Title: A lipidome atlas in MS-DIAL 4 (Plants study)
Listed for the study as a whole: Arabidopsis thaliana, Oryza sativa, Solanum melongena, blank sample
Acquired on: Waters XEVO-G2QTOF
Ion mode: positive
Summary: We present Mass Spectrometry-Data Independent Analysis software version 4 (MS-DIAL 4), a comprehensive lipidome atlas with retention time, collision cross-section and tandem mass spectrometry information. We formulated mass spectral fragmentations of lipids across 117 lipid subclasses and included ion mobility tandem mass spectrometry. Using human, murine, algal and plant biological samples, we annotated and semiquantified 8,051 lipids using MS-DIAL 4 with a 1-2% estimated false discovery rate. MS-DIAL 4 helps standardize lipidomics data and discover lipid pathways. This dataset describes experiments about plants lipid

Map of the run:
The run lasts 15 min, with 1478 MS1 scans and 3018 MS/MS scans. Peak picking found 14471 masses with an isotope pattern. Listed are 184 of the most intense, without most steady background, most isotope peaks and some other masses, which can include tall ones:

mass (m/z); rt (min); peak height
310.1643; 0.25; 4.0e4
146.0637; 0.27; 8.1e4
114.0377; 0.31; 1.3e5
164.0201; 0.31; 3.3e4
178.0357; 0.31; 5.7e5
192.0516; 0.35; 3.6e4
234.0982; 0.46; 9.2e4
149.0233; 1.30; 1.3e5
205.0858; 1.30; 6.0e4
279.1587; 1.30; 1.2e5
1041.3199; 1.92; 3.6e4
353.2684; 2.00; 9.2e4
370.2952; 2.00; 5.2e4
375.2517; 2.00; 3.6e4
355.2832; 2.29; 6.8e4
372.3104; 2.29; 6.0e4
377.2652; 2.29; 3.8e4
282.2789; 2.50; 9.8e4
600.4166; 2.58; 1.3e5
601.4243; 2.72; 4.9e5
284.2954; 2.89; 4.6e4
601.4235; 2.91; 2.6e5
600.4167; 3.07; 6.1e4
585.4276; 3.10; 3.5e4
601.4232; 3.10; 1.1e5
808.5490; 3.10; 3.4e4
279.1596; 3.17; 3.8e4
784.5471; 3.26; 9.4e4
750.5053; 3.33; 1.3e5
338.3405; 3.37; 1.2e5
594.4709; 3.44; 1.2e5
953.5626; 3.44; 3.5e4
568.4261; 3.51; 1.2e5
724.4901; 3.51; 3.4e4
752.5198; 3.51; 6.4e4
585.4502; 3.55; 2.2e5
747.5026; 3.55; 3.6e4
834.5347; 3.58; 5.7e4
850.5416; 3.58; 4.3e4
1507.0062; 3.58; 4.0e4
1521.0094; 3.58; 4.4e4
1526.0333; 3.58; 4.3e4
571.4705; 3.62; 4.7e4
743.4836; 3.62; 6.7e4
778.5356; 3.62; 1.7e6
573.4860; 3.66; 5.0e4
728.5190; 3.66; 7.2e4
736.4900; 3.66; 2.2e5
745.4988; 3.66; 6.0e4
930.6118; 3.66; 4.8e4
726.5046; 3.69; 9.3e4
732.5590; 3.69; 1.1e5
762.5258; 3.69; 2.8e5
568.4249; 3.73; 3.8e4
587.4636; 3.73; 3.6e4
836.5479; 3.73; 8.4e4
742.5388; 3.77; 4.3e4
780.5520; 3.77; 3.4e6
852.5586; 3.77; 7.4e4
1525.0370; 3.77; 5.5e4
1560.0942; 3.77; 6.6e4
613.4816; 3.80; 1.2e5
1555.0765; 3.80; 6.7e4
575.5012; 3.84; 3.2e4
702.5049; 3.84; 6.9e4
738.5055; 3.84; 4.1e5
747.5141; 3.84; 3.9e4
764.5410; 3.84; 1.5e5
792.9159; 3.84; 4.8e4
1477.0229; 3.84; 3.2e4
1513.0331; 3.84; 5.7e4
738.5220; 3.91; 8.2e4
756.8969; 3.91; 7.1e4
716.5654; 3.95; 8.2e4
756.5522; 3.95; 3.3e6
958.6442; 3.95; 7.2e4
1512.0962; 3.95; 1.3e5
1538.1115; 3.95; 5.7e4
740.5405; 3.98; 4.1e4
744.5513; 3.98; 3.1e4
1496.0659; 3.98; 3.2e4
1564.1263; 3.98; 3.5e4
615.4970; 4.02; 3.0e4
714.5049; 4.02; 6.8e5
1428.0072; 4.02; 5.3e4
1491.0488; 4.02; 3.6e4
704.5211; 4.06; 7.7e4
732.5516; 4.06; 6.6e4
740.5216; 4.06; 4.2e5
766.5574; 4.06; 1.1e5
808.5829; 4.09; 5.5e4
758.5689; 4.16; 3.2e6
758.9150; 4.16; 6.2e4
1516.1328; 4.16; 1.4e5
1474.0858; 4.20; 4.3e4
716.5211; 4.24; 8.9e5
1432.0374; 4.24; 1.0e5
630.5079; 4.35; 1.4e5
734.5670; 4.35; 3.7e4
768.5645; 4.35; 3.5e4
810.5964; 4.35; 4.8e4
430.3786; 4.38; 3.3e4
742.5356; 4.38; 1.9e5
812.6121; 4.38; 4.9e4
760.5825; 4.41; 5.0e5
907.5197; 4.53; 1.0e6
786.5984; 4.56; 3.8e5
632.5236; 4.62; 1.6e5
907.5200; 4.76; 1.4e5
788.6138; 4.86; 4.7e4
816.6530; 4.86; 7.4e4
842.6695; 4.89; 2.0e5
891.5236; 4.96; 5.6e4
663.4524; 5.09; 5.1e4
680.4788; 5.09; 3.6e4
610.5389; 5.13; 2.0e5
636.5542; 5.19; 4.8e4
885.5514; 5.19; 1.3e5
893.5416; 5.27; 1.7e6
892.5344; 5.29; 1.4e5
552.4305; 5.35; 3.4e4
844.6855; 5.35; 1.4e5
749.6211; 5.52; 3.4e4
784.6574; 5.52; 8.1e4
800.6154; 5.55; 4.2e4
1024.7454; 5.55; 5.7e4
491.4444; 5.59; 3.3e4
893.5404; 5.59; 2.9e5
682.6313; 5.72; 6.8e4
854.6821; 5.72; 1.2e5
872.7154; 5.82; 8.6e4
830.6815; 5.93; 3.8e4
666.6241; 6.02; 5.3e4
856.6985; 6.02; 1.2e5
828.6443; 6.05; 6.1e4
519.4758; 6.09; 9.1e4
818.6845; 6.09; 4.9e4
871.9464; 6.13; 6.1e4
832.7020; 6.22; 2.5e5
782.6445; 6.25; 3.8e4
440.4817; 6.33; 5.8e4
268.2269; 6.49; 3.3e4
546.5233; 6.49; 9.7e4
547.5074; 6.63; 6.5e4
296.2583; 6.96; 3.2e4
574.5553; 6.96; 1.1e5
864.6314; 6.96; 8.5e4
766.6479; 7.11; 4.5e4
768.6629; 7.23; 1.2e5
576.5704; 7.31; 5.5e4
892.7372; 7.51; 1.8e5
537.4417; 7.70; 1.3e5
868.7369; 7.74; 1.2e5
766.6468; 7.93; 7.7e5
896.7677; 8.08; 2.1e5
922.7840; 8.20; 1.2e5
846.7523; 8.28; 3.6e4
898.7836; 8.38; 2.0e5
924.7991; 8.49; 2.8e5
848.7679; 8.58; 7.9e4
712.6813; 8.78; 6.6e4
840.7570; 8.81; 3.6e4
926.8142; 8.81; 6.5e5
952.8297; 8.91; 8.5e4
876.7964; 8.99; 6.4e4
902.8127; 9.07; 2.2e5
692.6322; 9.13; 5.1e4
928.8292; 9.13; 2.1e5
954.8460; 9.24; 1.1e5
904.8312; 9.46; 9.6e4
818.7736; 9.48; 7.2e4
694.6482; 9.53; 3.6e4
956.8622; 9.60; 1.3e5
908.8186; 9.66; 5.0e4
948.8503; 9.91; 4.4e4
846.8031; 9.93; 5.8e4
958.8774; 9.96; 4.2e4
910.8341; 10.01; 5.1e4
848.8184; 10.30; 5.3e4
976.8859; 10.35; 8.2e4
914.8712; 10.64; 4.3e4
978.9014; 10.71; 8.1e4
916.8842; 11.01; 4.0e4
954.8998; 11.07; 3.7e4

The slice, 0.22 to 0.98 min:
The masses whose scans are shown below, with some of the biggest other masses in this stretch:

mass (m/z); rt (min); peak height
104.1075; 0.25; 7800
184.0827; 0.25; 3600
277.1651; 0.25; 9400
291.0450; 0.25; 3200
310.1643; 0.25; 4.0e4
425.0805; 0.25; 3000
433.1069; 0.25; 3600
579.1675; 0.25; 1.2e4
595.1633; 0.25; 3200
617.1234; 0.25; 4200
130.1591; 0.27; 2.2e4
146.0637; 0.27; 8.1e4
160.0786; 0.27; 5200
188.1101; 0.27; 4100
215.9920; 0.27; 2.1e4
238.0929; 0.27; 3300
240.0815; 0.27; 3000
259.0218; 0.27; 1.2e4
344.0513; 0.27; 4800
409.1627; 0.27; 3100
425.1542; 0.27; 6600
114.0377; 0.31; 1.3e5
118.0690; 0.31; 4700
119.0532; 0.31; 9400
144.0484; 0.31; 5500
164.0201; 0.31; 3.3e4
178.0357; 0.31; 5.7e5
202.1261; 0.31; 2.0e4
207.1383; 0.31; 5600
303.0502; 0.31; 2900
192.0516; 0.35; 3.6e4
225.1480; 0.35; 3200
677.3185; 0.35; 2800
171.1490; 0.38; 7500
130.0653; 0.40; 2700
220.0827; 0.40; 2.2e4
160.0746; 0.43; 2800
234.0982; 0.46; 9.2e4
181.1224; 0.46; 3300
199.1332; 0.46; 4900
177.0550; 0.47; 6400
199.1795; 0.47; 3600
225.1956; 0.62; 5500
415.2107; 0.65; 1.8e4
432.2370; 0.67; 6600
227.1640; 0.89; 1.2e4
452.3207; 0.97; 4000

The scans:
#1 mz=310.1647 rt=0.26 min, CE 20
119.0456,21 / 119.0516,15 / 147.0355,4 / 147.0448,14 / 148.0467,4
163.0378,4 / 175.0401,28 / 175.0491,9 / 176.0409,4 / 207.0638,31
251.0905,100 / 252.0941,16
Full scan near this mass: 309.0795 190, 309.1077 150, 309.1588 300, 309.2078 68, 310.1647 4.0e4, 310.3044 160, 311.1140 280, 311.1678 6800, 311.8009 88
Composition C16H24NO5+; not identified further. This scan alone may not settle the call.

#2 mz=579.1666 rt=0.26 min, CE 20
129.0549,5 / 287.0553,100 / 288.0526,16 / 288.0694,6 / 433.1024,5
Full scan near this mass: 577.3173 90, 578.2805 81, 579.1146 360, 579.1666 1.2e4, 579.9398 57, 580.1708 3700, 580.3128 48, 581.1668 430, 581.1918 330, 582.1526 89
[M+H]+ of C27H30O14; probably Kaempferitrin, CC1OC(Oc2cc(O)c3c(=O)c(OC4OC(C)C(O)C(O)C4O)c(-c4ccc(O)cc4)oc3c2)C(O)C(O)C1O or a near isomer. Estimated probability 0.84. Likely class: Flavonoids.
Peak formulas, by exact mass: 287.0553 = C15H11O6+; 129.0549 = C6H9O3+
Chance of each structure for C27H30O14 [M+H]+: Kaempferitrin, CC1OC(Oc2cc(O)c3c(=O)c(OC4OC(C)C(O)C(O)C4O)c(-c4ccc(O)cc4)oc3c2)C(O)C(O)C1O 0.18; none of these 0.82

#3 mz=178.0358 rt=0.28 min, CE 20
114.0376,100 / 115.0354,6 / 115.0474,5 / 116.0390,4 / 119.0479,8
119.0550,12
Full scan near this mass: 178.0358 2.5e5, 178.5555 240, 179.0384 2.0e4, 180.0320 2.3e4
Level 2: sulforaphane | C6H11NOS2 | [M+H]+ | C[S+]([O-])CCCCN=C=S Stereochemistry is not determined.
Peak formulas, by exact mass: 114.0376 = C5H8NS+ (piece *CCCCN=C=S)

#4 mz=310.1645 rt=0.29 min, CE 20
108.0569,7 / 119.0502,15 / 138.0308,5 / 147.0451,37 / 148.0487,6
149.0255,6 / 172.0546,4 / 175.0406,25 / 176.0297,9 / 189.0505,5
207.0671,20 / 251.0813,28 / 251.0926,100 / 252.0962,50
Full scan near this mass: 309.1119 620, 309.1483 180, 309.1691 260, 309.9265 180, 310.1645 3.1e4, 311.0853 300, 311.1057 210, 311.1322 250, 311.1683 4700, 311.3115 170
Tentative composition C16H24NO5+. Estimated probability 0.80.
Peak formulas, by exact mass: 251.0926 = C13H15O5+ (C3H9N lost); 207.0671 = C11H11O4+; 147.0451 = C9H7O2+; 119.0502 = C8H7O+

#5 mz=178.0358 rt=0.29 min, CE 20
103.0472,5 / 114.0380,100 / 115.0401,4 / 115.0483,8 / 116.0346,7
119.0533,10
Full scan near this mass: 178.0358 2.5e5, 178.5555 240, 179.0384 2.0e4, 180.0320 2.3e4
Neutral formula C6H11NOS2 ([M+H]+); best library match sulforaphane, SMILES C[S+]([O-])CCCCN=C=S.
Peak formulas, by exact mass: 119.0533 = C5H11OS+ (piece *CCCC[S+](C)[O-]); 114.0380 = C5H8NS+ (piece *CCCCN=C=S)

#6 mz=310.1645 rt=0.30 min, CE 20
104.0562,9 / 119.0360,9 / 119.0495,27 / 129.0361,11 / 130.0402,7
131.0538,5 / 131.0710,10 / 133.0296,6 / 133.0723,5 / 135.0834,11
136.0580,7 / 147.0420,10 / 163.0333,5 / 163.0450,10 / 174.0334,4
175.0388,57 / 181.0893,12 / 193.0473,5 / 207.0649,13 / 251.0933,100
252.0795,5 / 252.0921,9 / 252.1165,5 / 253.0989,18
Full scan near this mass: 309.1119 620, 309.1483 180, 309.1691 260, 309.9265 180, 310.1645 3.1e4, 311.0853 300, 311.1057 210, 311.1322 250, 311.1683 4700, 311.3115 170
Composition C16H24NO5+; not identified further. Estimated probability 0.97. Likely class: Cinnamic acids and derivatives.
Peak formulas, by exact mass: 251.0933 = C13H15O5+ (C3H9N lost); 207.0649 = C11H11O4+; 181.0893 = C13H11N+•; 133.0296 = C8H5O2+; 131.0710 = C6H11O3+; 119.0495 = C8H7O+

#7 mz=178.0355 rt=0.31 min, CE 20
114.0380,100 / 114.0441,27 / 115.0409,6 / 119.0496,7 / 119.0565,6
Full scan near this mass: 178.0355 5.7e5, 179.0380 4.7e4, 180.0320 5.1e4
C6H11NOS2, seen as [M+H]+. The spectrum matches sulforaphane, C[S+]([O-])CCCCN=C=S (MSI level 2). (Organosulfur compounds > Sulfoxides).
Peak formulas, by exact mass: 114.0380 = C5H8NS+ (piece *CCCCN=C=S)

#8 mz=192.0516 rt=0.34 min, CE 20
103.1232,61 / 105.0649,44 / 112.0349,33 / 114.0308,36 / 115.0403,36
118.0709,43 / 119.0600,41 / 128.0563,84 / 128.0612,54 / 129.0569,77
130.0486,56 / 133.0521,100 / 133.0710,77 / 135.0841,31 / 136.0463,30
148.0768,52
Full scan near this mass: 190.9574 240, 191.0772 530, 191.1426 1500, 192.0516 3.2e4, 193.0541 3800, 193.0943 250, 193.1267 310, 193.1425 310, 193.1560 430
Tentative composition C7H14NOS2+. The call may need more than this one scan. Some main peaks are unassigned, so the spectrum may be mixed.

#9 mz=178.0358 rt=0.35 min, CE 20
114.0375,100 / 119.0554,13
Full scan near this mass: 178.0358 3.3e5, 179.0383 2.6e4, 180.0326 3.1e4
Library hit: sulforaphane; C6H11NOS2; [M+H]+; C[S+]([O-])CCCCN=C=S. Compound class: Organosulfur compounds / Sulfoxides.
Peak formulas, by exact mass: 114.0375 = C5H8NS+ (piece *CCCCN=C=S)

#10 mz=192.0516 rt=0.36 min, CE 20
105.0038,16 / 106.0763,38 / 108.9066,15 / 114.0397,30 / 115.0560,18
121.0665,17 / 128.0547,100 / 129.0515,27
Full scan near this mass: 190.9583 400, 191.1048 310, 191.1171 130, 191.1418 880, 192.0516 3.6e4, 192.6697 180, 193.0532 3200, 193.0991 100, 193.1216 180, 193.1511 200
Tentative composition C7H14NOS2+. Some main peaks are unassigned, so the spectrum may be mixed.

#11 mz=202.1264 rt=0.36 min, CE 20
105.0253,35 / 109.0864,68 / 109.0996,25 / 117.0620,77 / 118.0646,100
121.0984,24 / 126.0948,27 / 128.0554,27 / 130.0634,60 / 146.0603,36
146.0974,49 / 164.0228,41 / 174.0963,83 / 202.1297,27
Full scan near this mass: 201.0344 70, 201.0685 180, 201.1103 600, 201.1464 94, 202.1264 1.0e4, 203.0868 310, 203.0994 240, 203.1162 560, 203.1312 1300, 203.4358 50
Losses from the precursor: C2H4 to 174.0963. No confident formula. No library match.

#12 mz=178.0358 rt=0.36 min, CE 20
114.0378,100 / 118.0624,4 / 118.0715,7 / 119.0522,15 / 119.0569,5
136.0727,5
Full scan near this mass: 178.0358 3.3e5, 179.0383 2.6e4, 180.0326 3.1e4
C6H11NOS2, seen as [M+H]+. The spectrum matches sulforaphane, C[S+]([O-])CCCCN=C=S (MSI level 2). (Organosulfur compounds > Sulfoxides).
Peak formulas, by exact mass: 119.0522 = C5H11OS+ (piece *CCCC[S+](C)[O-]); 114.0378 = C5H8NS+ (piece *CCCCN=C=S)

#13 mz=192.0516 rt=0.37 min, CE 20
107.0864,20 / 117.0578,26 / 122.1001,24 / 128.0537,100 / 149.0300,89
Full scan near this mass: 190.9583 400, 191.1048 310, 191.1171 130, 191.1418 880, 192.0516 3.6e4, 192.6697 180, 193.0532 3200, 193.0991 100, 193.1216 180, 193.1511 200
[M+H]+ of C7H13NOS2; best candidate, uncertain: 1-isothiocyanato-5-(methylsulfinyl)pentane, C[S+]([O-])CCCCCN=C=S. Some main peaks are unassigned, so the spectrum may be mixed.

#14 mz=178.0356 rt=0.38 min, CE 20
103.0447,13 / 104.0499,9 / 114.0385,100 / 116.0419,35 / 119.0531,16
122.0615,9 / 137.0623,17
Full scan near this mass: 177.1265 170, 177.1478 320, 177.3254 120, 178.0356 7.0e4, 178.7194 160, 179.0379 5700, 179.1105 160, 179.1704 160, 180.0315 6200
Likely sulforaphane, C[S+]([O-])CCCCN=C=S (C6H11NOS2, [M+H]+). Estimated probability 0.80.
Peak formulas, by exact mass: 119.0531 = C5H11OS+ (piece *CCCC[S+](C)[O-]); 114.0385 = C5H8NS+ (piece *CCCCN=C=S)
Chance of each structure for C6H11NOS2 [M+H]+: sulforaphane, C[S+]([O-])CCCCN=C=S 0.80; 3-isothiocyanato-1-methylsulfinylbutane, CC(CCS(C)=O)N=C=S 0.03; none of these 0.17

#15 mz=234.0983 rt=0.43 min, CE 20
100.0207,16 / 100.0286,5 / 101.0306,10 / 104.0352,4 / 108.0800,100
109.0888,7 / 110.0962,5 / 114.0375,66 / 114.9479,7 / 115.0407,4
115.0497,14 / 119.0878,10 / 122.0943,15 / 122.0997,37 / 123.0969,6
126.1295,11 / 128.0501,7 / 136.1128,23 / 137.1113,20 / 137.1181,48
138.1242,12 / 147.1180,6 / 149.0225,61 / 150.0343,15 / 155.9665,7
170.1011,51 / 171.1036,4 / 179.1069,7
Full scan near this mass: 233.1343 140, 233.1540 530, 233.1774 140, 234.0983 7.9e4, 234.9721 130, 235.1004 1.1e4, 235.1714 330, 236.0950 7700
Tentative composition C10H20NOS2+.

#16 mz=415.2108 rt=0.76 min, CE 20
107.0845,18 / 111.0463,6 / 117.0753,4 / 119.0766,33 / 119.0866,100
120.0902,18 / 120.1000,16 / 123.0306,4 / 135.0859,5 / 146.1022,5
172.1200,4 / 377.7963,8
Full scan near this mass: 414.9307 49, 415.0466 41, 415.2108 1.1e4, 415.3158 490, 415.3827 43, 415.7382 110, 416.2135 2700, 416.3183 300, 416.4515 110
Composition C24H31O6+; not identified further. Estimated probability 0.91.
Peak formulas, by exact mass: 119.0866 = C9H11+

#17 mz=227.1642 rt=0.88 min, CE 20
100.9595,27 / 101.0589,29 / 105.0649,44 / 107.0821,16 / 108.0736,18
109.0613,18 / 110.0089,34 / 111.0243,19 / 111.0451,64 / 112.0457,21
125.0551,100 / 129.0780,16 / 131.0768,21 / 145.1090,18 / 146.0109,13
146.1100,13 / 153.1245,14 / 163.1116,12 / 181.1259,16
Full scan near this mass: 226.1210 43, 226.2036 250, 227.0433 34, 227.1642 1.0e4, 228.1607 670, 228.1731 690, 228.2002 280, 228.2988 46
Tentative composition C13H23O3+. The call may need more than this one scan. Some main peaks are unassigned, so the spectrum may be mixed.

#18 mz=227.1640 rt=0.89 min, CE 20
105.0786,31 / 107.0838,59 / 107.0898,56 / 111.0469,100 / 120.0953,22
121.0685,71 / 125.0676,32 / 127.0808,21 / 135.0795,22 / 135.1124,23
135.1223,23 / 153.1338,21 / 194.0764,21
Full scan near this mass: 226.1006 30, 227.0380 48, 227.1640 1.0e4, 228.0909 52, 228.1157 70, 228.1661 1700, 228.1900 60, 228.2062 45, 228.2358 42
Tentative composition C13H23O3+. The call may need more than this one scan. Some main peaks are unassigned, so the spectrum may be mixed.

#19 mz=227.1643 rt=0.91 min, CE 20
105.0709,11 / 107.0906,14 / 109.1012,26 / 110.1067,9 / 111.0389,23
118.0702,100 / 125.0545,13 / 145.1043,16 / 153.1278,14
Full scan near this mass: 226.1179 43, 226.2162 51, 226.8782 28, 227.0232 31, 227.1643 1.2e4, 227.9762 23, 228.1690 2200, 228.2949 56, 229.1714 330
By mass alone: 109.1012 C8H13+. No confident formula. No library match.

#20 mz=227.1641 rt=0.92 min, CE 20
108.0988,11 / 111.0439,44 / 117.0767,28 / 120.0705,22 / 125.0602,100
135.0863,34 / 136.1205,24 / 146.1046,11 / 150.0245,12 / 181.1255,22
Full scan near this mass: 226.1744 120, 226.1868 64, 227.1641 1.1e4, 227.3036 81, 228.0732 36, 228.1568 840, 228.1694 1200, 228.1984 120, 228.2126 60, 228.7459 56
Tentative composition C13H23O3+. Some main peaks are unassigned, so the spectrum may be mixed.

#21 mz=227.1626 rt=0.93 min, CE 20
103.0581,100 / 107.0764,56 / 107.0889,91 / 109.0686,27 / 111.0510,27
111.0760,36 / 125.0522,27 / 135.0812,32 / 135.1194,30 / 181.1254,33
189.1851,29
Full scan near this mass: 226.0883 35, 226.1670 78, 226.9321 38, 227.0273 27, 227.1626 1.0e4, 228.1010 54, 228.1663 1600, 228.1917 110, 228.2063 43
Tentative composition C13H23O3+. The call may need more than this one scan. Some main peaks are unassigned, so the spectrum may be mixed.

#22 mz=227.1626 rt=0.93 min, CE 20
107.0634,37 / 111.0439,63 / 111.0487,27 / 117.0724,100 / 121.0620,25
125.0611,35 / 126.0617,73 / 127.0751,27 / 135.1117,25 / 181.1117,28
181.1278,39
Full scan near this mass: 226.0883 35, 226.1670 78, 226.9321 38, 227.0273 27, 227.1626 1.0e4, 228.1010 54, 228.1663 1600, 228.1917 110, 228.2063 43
Tentative composition C13H23O3+. The call may need more than this one scan. Some main peaks are unassigned, so the spectrum may be mixed.

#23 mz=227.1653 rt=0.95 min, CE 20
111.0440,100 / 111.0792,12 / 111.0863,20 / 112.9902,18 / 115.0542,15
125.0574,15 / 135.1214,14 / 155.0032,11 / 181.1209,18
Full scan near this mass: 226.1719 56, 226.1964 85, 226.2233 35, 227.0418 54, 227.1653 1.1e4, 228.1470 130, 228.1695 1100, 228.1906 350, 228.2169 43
Tentative composition C13H23O3+. The call may need more than this one scan. Estimated probability 0.70.
Peak formulas, by exact mass: 115.0542 = C9H7+; 111.0440 = C6H7O2+

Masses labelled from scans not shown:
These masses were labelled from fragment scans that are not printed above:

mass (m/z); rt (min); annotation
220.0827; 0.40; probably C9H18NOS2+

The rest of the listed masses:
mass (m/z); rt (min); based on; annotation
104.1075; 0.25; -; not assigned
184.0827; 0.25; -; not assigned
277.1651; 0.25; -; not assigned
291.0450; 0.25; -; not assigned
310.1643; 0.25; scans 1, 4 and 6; probably C16H24NO5+
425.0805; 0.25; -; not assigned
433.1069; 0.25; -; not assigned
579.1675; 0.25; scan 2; likely Kaempferitrin or an isomer, C27H30O14 [M+H]+
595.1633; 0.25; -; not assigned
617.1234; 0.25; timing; probably [M+K]+ of the molecule that gives 579.1675 (likely Kaempferitrin or an isomer)
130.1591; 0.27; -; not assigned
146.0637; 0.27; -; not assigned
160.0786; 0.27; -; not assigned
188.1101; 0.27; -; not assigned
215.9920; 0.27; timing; probably [M+K]+ of the molecule that gives 178.0357 (putatively sulforaphane)
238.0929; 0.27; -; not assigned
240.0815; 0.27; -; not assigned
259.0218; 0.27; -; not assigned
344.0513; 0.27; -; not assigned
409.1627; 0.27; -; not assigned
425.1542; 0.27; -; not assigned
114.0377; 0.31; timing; probably an in-source fragment of the molecule that gives 178.0357 (putatively sulforaphane)
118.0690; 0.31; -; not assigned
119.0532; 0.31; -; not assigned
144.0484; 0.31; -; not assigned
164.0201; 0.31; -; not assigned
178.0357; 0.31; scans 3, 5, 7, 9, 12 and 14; putatively sulforaphane, C6H11NOS2 [M+H]+
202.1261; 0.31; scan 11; not assigned
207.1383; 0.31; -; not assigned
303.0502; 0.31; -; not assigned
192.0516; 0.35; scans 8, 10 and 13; tentatively 1-isothiocyanato-5-(methylsulfinyl)pentane, C7H13NOS2 [M+H]+ (the spectrum may be mixed)
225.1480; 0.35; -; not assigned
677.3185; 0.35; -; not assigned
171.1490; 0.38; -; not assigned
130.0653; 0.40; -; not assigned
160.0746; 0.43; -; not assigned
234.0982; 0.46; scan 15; tentatively C10H20NOS2+
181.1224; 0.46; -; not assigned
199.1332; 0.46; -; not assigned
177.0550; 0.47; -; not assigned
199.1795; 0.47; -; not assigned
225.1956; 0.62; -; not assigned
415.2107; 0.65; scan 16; C24H31O6+
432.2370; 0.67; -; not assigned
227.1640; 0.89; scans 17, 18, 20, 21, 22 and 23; tentatively C13H23O3+ (the spectrum may be mixed)
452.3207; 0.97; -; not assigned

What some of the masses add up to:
- At 0.25 min, 2 masses probably come from one molecule, likely Kaempferitrin or an isomer (C27H30O14): 579.1675 [M+H]+ and 617.1234 [M+K]+.
- At 0.31 min, 3 masses probably come from one molecule, putatively sulforaphane (C6H11NOS2): 178.0357 [M+H]+, 215.9920 [M+K]+ and 114.0377 fragment.